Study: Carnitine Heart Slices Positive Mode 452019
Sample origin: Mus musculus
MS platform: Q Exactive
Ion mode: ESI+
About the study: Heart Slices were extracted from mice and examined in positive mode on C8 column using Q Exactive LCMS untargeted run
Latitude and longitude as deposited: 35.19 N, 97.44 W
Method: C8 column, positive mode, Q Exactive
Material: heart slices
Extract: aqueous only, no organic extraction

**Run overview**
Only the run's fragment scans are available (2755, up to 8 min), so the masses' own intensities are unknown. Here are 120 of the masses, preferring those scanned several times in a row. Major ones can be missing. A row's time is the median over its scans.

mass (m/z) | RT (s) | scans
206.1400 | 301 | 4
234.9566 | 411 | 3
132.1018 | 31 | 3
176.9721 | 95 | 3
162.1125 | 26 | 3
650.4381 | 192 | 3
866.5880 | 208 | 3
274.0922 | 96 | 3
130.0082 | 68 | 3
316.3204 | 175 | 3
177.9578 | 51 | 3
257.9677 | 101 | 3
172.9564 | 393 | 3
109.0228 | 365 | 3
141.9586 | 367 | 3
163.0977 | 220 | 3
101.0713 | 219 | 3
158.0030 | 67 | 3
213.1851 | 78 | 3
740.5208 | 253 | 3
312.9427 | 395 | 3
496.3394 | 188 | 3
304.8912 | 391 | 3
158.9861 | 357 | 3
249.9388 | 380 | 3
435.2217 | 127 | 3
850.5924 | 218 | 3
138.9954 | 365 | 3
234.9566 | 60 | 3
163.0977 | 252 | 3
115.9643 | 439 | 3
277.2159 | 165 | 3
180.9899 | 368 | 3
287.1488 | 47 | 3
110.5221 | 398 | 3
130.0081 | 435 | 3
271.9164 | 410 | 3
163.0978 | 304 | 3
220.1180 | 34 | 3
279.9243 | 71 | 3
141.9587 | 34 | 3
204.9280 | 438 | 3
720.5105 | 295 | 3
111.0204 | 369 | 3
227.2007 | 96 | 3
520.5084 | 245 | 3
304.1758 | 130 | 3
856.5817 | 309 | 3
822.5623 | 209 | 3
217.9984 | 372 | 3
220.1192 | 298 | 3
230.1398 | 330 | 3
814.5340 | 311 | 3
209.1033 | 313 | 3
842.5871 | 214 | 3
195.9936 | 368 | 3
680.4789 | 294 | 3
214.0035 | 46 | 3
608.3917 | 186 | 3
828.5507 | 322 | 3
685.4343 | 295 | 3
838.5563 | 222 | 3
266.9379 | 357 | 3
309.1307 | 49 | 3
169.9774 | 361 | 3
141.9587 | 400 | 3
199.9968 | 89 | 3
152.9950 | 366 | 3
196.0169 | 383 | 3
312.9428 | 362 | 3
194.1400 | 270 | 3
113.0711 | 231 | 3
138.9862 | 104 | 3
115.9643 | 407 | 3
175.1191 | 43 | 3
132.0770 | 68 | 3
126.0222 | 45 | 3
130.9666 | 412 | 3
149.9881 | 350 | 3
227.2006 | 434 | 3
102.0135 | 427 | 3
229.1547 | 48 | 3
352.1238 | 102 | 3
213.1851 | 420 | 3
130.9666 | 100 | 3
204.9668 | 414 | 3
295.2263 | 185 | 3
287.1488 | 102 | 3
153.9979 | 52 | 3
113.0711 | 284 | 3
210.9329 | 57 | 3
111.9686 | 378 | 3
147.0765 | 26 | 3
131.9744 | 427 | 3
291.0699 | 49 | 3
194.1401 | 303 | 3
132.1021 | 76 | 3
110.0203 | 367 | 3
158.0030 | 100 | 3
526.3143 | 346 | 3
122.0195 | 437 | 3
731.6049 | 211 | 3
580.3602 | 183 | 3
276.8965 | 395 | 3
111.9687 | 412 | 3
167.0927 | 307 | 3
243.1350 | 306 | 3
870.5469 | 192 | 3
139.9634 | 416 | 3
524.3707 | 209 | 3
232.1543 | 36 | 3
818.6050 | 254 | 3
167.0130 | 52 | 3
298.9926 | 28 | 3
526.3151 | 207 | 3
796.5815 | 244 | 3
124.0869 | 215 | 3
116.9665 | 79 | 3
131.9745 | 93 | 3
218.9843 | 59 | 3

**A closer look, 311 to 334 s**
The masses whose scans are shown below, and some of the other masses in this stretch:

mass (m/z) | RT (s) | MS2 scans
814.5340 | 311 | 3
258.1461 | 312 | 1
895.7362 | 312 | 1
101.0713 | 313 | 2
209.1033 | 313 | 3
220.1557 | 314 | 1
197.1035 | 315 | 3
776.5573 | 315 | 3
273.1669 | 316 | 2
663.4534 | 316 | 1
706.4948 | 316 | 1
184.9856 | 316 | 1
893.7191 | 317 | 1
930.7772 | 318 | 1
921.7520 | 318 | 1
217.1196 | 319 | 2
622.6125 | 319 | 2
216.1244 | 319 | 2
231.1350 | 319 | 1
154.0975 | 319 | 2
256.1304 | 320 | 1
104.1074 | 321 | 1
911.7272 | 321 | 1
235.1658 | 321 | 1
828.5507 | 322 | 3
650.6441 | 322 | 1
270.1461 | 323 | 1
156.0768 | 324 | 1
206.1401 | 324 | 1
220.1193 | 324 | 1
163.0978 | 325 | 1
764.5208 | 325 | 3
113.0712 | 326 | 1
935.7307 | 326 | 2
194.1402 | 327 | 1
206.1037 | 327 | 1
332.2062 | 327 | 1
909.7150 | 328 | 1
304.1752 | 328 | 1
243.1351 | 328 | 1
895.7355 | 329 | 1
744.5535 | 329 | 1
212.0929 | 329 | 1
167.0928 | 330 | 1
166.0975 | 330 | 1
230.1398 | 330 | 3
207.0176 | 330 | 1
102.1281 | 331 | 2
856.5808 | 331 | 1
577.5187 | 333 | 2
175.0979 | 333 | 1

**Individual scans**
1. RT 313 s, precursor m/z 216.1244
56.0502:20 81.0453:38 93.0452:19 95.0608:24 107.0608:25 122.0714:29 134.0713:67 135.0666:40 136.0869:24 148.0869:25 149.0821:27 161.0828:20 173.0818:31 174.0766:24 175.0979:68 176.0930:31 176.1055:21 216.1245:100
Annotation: Composition C11H14N5+; not identified further. This scan alone may not settle the call. (p = 0.94).
Annotated peaks: 56.0502 = C3H6N+; 81.0453 = C4H5N2+; 93.0452 = C5H5N2+; 95.0608 = C5H7N2+; 107.0608 = C6H7N2+; 122.0714 = C6H8N3+; 134.0713 = C7H8N3+; 135.0666 = C6H7N4+; 136.0869 = C7H10N3+; 148.0869 = C8H10N3+; 149.0821 = C7H9N4+; 161.0828 = C8H9N4+; 173.0818 = C9H9N4+; 175.0979 = C9H11N4+; 176.0930 = C8H10N5+; 176.1055 = C9H12N4+•; 216.1245 = C11H14N5+ precursor

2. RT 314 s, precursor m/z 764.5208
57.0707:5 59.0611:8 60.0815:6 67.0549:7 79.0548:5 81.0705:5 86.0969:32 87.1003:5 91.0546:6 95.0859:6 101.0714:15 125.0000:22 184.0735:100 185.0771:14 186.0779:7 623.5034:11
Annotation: Ion formula probably C43H75NO8P+. (p = 0.76). Likely class: Glycerophospholipids.
Annotated peaks: 57.0707 = C4H9+; 60.0815 = C3H10N+; 67.0549 = C5H7+; 79.0548 = C6H7+; 81.0705 = C6H9+; 86.0969 = C5H12N+; 91.0546 = C7H7+; 95.0859 = C7H11+; 125.0000 = C2H6O4P+; 184.0735 = C5H15NO4P+

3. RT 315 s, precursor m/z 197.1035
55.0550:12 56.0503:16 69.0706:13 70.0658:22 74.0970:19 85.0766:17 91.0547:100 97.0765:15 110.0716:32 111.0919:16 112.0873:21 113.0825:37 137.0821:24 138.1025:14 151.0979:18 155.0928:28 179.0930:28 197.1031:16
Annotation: Likely formula C8H12N4O2 ([M+H]+, ion C8H13N4O2+). This scan alone may not settle the call. (p = 0.81).
Annotated peaks: 55.0550 = C4H7+; 56.0503 = C3H6N+; 69.0706 = C5H9+; 70.0658 = C4H8N+; 85.0766 = C4H9N2+; 97.0765 = C5H9N2+; 110.0716 = C5H8N3+; 111.0919 = C6H11N2+; 112.0873 = C5H10N3+; 113.0825 = C4H9N4+; 137.0821 = C6H9N4+; 138.1025 = C7H12N3+; 151.0979 = C7H11N4+; 155.0928 = C6H11N4O+; 179.0930 = C8H11N4O+; 197.1031 = C8H13N4O2+ precursor

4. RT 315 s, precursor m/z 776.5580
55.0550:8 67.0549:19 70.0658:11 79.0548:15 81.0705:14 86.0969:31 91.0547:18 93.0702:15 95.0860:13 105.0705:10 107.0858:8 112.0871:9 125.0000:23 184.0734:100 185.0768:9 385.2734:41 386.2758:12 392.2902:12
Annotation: Ion formula probably C45H79NO7P+. (p = 0.85). Likely class: Glycerophospholipids.
Annotated peaks: 55.0550 = C4H7+; 67.0549 = C5H7+; 70.0658 = C4H8N+; 79.0548 = C6H7+; 81.0705 = C6H9+; 86.0969 = C5H12N+; 91.0547 = C7H7+; 93.0702 = C7H9+; 95.0860 = C7H11+; 105.0705 = C8H9+; 107.0858 = C8H11+; 125.0000 = C2H6O4P+; 184.0734 = C5H15NO4P+

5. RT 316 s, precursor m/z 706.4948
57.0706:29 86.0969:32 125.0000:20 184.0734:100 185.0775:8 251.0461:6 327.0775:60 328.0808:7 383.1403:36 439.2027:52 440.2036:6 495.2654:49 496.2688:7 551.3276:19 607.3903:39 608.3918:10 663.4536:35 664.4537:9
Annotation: By mass alone: 86.0969 C5H12N+, 57.0706 C4H9+.

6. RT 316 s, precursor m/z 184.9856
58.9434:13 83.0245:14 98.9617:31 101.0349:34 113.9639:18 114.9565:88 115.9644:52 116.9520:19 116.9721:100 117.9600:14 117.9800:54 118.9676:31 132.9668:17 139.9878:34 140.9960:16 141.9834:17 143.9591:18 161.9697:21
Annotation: Reads as inorganic or metal-containing ion. (p = 0.80)

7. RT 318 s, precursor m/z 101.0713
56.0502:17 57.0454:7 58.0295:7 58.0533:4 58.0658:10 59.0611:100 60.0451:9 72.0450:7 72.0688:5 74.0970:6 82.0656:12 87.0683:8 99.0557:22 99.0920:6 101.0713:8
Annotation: Likely formula C4H8N2O ([M+H]+, ion C4H9N2O+). (p = 0.82).
Annotated peaks: 56.0502 = C3H6N+; 57.0454 = C2H5N2+; 58.0295 = C2H4NO+; 58.0658 = C3H8N+; 59.0611 = C2H7N2+; 60.0451 = C2H6NO+; 72.0450 = C3H6NO+; 101.0713 = C4H9N2O+ precursor

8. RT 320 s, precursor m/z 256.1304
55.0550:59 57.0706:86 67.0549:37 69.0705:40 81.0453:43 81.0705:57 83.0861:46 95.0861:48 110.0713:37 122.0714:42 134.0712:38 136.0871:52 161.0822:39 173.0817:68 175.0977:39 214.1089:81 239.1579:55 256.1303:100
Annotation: By mass alone: 136.0871 C7H10N3+, 134.0712 C7H8N3+, 122.0714 C6H8N3+, 110.0713 C5H8N3+, 95.0861 C7H11+, 83.0861 C6H11+, 81.0705 C6H9+, 81.0453 C4H5N2+, 69.0705 C5H9+, 67.0549 C5H7+, 57.0706 C4H9+, 55.0550 C4H7+. Often a marker: 110.0713 (histidine immonium); isomers are possible.

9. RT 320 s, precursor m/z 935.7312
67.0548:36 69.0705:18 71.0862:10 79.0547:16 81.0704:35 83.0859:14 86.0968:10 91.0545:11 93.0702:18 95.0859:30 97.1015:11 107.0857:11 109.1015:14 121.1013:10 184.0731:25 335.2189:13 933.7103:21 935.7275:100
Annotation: By mass alone: 121.1013 C9H13+, 109.1015 C8H13+, 107.0857 C8H11+, 97.1015 C7H13+, 95.0859 C7H11+, 93.0702 C7H9+, 91.0545 C7H7+, 86.0968 C5H12N+, 83.0859 C6H11+, 81.0704 C6H9+, 79.0547 C6H7+, 71.0862 C5H11+, 69.0705 C5H9+, 67.0548 C5H7+. Often a marker: 91.0545 (benzyl or tropylium); isomers are possible.

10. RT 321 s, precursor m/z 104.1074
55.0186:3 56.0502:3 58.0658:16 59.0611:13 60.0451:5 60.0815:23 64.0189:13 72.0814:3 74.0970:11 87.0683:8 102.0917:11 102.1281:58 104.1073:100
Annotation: Ion formula probably C5H14NO+.

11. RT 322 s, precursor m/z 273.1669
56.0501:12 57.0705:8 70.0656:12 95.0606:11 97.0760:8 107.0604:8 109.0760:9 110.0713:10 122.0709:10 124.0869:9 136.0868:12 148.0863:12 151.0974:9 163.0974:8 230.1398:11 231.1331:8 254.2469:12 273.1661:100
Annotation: By mass alone: 136.0868 C7H10N3+, 124.0869 C6H10N3+, 122.0709 C6H8N3+, 110.0713 C5H8N3+, 109.0760 C6H9N2+, 107.0604 C6H7N2+, 97.0760 C5H9N2+, 95.0606 C5H7N2+, 70.0656 C4H8N+, 57.0705 C4H9+, 56.0501 C3H6N+. Often a marker: 110.0713 (histidine immonium), 70.0656 (proline immonium); isomers are possible.

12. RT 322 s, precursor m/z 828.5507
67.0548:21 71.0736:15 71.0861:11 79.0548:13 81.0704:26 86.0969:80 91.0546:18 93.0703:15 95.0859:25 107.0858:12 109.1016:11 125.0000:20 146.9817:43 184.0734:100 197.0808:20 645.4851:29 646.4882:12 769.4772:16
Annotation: Ion formula probably C46H80NNaO8P+. (p = 0.85). Likely class: Glycerophospholipids.
Annotated peaks: 67.0548 = C5H7+; 71.0861 = C5H11+; 79.0548 = C6H7+; 81.0704 = C6H9+; 86.0969 = C5H12N+; 91.0546 = C7H7+; 93.0703 = C7H9+; 95.0859 = C7H11+; 107.0858 = C8H11+; 109.1016 = C8H13+; 146.9817 = C2H5NaO4P+; 197.0808 = C10H13O4+; 769.4772 = C43H71NaO8P+

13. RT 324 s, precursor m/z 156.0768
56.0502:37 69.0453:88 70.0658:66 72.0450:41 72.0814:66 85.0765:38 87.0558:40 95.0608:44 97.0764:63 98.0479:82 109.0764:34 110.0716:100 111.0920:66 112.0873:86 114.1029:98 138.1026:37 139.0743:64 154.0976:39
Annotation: Tentatively histidine, NC(Cc1c[nH]cn1)C(=O)O (C6H9N3O2, [M+H]+). (p = 0.54).
Candidates for C6H9N3O2 [M+H]+, with the chance of each: histidine, NC(Cc1c[nH]cn1)C(=O)O (0.54); none of these (0.46)
Annotated peaks: 56.0502 = C3H6N+; 69.0453 = C3H5N2+; 70.0658 = C4H8N+; 72.0450 = C3H6NO+; 72.0814 = C4H10N+; 85.0765 = C4H9N2+; 87.0558 = C3H7N2O+; 95.0608 = C5H7N2+; 97.0764 = C5H9N2+; 110.0716 = C5H8N3+; 112.0873 = C5H10N3+; 139.0743 = C6H9N3O+•

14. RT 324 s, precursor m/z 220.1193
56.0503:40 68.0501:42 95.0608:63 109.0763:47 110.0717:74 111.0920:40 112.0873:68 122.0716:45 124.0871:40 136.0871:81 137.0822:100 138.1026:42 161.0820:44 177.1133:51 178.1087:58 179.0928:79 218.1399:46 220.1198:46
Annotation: Ion formula probably C10H14N5O+. (p = 0.64).
Annotated peaks: 56.0503 = C3H6N+; 68.0501 = C4H6N+; 95.0608 = C5H7N2+; 109.0763 = C6H9N2+; 110.0717 = C5H8N3+; 111.0920 = C6H11N2+; 112.0873 = C5H10N3+; 122.0716 = C6H8N3+; 124.0871 = C6H10N3+; 136.0871 = C7H10N3+; 137.0822 = C6H9N4+; 138.1026 = C7H12N3+; 161.0820 = C8H9N4+; 178.1087 = C8H12N5+; 179.0928 = C8H11N4O+; 220.1198 = C10H14N5O+ precursor

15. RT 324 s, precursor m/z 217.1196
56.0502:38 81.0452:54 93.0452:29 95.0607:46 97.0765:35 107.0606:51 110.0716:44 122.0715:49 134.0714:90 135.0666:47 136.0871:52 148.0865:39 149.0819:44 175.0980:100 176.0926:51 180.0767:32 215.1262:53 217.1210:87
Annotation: Ion formula probably C10H13N6+. (p = 0.53).
Annotated peaks: 56.0502 = C3H6N+; 81.0452 = C4H5N2+; 93.0452 = C5H5N2+; 95.0607 = C5H7N2+; 97.0765 = C5H9N2+; 107.0606 = C6H7N2+; 110.0716 = C5H8N3+; 122.0715 = C6H8N3+; 134.0714 = C7H8N3+; 135.0666 = C6H7N4+; 136.0871 = C7H10N3+; 148.0865 = C8H10N3+; 149.0819 = C7H9N4+; 175.0980 = C9H11N4+; 217.1210 = C10H13N6+ precursor

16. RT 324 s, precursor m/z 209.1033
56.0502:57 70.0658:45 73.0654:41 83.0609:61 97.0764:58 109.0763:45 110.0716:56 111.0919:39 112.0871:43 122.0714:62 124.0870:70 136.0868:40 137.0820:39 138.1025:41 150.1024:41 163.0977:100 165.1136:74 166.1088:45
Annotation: Ion formula probably C9H13N4O2+. This scan alone may not settle the call. (p = 0.86).
Annotated peaks: 56.0502 = C3H6N+; 70.0658 = C4H8N+; 73.0654 = C4H9O+; 83.0609 = C4H7N2+; 97.0764 = C5H9N2+; 109.0763 = C6H9N2+; 110.0716 = C5H8N3+; 111.0919 = C6H11N2+; 112.0871 = C5H10N3+; 122.0714 = C6H8N3+; 124.0870 = C6H10N3+; 136.0868 = C7H10N3+; 137.0820 = C6H9N4+; 138.1025 = C7H12N3+; 150.1024 = C8H12N3+; 163.0977 = C8H11N4+; 165.1136 = C8H13N4+

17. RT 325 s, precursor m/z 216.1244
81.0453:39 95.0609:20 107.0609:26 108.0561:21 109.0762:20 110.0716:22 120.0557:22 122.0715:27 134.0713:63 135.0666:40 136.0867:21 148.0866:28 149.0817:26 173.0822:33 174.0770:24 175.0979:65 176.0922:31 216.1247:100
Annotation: Composition C11H14N5+; not identified further. This scan alone may not settle the call. (p = 0.93).
Annotated peaks: 81.0453 = C4H5N2+; 95.0609 = C5H7N2+; 107.0609 = C6H7N2+; 108.0561 = C5H6N3+; 109.0762 = C6H9N2+; 110.0716 = C5H8N3+; 120.0557 = C6H6N3+; 122.0715 = C6H8N3+; 134.0713 = C7H8N3+; 135.0666 = C6H7N4+; 136.0867 = C7H10N3+; 148.0866 = C8H10N3+; 149.0817 = C7H9N4+; 173.0822 = C9H9N4+; 174.0770 = C8H8N5+; 175.0979 = C9H11N4+; 216.1247 = C11H14N5+ precursor

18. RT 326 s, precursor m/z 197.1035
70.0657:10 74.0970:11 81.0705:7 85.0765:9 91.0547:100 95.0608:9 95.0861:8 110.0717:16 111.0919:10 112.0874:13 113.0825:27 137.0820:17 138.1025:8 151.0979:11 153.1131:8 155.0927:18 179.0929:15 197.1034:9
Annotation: Likely formula C8H12N4O2 ([M+H]+, ion C8H13N4O2+). This scan alone may not settle the call. (p = 0.73).
Annotated peaks: 70.0657 = C4H8N+; 81.0705 = C6H9+; 85.0765 = C4H9N2+; 95.0608 = C5H7N2+; 110.0717 = C5H8N3+; 111.0919 = C6H11N2+; 112.0874 = C5H10N3+; 113.0825 = C4H9N4+; 137.0820 = C6H9N4+; 138.1025 = C7H12N3+; 151.0979 = C7H11N4+; 153.1131 = C7H13N4+; 155.0927 = C6H11N4O+; 179.0929 = C8H11N4O+; 197.1034 = C8H13N4O2+ precursor

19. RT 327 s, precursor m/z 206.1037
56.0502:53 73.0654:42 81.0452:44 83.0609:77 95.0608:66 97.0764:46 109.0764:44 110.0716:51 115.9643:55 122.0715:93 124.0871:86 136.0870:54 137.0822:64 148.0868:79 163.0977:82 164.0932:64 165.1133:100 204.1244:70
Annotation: Precursor loses C2H2O to 164.0932, HNCO to 163.0977. By mass alone: 148.0868 C8H10N3+, 136.0870 C7H10N3+, 124.0871 C6H10N3+, 122.0715 C6H8N3+, 110.0716 C5H8N3+, 109.0764 C6H9N2+, 97.0764 C5H9N2+, 95.0608 C5H7N2+, 83.0609 C4H7N2+, 81.0452 C4H5N2+, 73.0654 C4H9O+, 56.0502 C3H6N+. Often a marker: 110.0716 (histidine immonium); isomers are possible.

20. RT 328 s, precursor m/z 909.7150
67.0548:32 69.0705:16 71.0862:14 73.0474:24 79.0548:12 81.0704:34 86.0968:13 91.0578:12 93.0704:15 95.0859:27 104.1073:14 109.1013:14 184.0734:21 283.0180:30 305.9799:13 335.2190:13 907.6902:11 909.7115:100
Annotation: By mass alone: 109.1013 C8H13+, 104.1073 C5H14NO+, 95.0859 C7H11+, 93.0704 C7H9+, 86.0968 C5H12N+, 81.0704 C6H9+, 79.0548 C6H7+, 71.0862 C5H11+, 69.0705 C5H9+, 67.0548 C5H7+. Often a marker: 104.1073 (choline); isomers are possible.

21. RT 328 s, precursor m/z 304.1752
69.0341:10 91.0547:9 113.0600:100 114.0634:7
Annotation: [M+NH4]+ of C14H22O6, probably C=C(C)C(=O)OCCOCCOCCOC(=O)C(=C)C. (p = 0.75).
Candidates for C14H22O6 [M+NH4]+, with the chance of each: C=C(C)C(=O)OCCOCCOCCOC(=O)C(=C)C (0.75); none of these (0.25)
Annotated peaks: 69.0341 = C4H5O+ from *C(=O)C(=C)C; 91.0547 = C7H7+; 113.0600 = C6H9O2+ from *CCOC(=O)C(=C)C

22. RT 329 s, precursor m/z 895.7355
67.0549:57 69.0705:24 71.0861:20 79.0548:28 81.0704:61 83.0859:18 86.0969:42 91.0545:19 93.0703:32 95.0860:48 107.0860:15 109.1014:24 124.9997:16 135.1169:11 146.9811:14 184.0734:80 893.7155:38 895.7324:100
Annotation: By mass alone: 135.1169 C10H15+, 109.1014 C8H13+, 107.0860 C8H11+, 95.0860 C7H11+, 93.0703 C7H9+, 91.0545 C7H7+, 86.0969 C5H12N+, 83.0859 C6H11+, 81.0704 C6H9+, 79.0548 C6H7+, 71.0861 C5H11+, 69.0705 C5H9+, 67.0549 C5H7+. Often a marker: 91.0545 (benzyl or tropylium); isomers are possible.

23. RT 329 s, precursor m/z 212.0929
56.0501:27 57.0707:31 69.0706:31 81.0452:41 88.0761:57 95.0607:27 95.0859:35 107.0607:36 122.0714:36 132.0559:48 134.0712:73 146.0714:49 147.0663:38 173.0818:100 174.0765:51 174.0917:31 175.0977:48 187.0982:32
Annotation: By mass alone: 134.0712 C7H8N3+, 132.0559 C7H6N3+, 107.0607 C6H7N2+, 95.0859 C7H11+, 95.0607 C5H7N2+, 88.0761 C4H10NO+, 81.0452 C4H5N2+, 69.0706 C5H9+, 57.0707 C4H9+, 56.0501 C3H6N+.

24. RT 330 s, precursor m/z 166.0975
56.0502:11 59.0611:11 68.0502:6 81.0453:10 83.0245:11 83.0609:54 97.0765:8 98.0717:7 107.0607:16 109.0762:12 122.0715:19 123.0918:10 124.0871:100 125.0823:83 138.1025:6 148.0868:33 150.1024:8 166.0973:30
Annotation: Likely formula C8H11N3O ([M+H]+, ion C8H12N3O+). (p = 0.85).
Candidates for C8H11N3O [M+H]+, with the chance of each: N-(2,5-dimethylpyrimidin-4-yl)acetamide, CC(=O)Nc1nc(C)ncc1C (in silico) (0.09); CC(=O)Nc1cnc(C)nc1C (in silico) (0.04); CC(=O)Nc1nc(C)cnc1C (in silico) (0.04); none of these (0.83)
Annotated peaks: 56.0502 = C3H6N+; 59.0611 = C2H7N2+; 68.0502 = C4H6N+; 81.0453 = C4H5N2+; 83.0245 = C3H3N2O+; 83.0609 = C4H7N2+; 97.0765 = C5H9N2+; 98.0717 = C4H8N3+; 107.0607 = C6H7N2+; 109.0762 = C6H9N2+; 122.0715 = C6H8N3+; 123.0918 = C7H11N2+; 124.0871 = C6H10N3+; 138.1025 = C7H12N3+; 148.0868 = C8H10N3+; 166.0973 = C8H12N3O+ precursor

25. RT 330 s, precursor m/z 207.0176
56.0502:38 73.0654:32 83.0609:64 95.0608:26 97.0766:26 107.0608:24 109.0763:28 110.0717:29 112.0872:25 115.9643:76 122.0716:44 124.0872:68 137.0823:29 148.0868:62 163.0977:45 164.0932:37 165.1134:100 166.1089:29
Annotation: Reads as inorganic or metal-containing ion. This scan alone may not settle the call. (p = 0.78)

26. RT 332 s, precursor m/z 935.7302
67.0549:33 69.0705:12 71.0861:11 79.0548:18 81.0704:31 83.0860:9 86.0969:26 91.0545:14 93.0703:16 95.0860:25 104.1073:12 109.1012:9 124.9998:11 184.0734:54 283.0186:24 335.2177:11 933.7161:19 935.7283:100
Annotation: By mass alone: 109.1012 C8H13+, 104.1073 C5H14NO+, 95.0860 C7H11+, 93.0703 C7H9+, 91.0545 C7H7+, 86.0969 C5H12N+, 83.0860 C6H11+, 81.0704 C6H9+, 79.0548 C6H7+, 71.0861 C5H11+, 69.0705 C5H9+, 67.0549 C5H7+. Often a marker: 104.1073 (choline), 91.0545 (benzyl or tropylium); isomers are possible.

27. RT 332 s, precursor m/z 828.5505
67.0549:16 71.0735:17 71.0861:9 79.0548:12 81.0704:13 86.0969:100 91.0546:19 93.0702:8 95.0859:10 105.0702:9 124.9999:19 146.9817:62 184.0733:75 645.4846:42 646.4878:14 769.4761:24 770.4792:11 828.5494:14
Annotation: Likely formula C46H80NO8P ([M+Na]+, ion C46H80NNaO8P+). (p = 0.85).
Annotated peaks: 67.0549 = C5H7+; 71.0861 = C5H11+; 79.0548 = C6H7+; 81.0704 = C6H9+; 86.0969 = C5H12N+; 91.0546 = C7H7+; 93.0702 = C7H9+; 95.0859 = C7H11+; 105.0702 = C8H9+; 146.9817 = C2H5NaO4P+; 828.5494 = C46H80NNaO8P+ precursor

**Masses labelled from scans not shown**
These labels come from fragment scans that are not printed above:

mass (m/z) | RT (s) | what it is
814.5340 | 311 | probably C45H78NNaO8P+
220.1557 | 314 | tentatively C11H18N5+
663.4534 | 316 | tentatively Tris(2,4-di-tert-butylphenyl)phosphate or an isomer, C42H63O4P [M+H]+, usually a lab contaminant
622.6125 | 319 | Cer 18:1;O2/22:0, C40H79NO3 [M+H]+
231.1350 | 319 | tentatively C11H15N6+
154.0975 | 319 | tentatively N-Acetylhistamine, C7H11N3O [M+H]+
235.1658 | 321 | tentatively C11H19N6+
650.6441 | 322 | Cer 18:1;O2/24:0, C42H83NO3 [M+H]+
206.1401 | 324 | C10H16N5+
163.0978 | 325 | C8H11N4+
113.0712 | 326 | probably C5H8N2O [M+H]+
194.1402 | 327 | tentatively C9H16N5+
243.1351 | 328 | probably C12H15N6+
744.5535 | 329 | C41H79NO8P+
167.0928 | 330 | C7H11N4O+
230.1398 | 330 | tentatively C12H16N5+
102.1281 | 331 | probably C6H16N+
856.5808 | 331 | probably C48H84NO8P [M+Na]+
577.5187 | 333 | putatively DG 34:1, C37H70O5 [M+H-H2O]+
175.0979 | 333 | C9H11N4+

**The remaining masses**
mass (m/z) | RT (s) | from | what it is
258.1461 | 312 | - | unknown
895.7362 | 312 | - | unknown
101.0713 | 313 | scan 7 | probably C4H8N2O [M+H]+
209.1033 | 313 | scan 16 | tentatively C9H13N4O2+
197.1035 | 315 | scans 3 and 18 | probably C8H12N4O2 [M+H]+
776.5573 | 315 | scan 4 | tentatively C45H79NO7P+
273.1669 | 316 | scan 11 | unknown
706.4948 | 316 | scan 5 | unknown
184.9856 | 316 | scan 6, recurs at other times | probably an inorganic or metal-containing ion (perhaps background, or a peak's tail)
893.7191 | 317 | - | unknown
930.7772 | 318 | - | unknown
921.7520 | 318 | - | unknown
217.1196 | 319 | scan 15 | tentatively C10H13N6+
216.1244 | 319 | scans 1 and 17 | probably C11H14N5+
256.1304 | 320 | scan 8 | unknown
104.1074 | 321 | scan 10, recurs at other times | tentatively C5H14NO+ (perhaps background, or a peak's tail)
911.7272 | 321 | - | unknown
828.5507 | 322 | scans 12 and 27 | probably C46H80NO8P [M+Na]+
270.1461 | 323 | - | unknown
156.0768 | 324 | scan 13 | tentatively histidine, C6H9N3O2 [M+H]+
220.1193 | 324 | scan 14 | tentatively C10H14N5O+
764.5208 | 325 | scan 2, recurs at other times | tentatively C43H75NO8P+ (perhaps background, or a peak's tail)
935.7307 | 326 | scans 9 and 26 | unknown
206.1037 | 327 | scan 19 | unknown
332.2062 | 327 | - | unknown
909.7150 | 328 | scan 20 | unknown
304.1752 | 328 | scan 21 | likely C=C(C)C(=O)OCCOCCOCCOC(=O)C(=C)C, C14H22O6 [M+NH4]+, usually a lab contaminant
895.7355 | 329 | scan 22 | unknown
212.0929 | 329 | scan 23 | unknown
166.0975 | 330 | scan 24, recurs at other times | probably C8H11N3O [M+H]+ (perhaps background, or a peak's tail)
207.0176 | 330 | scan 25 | probably an inorganic or metal-containing ion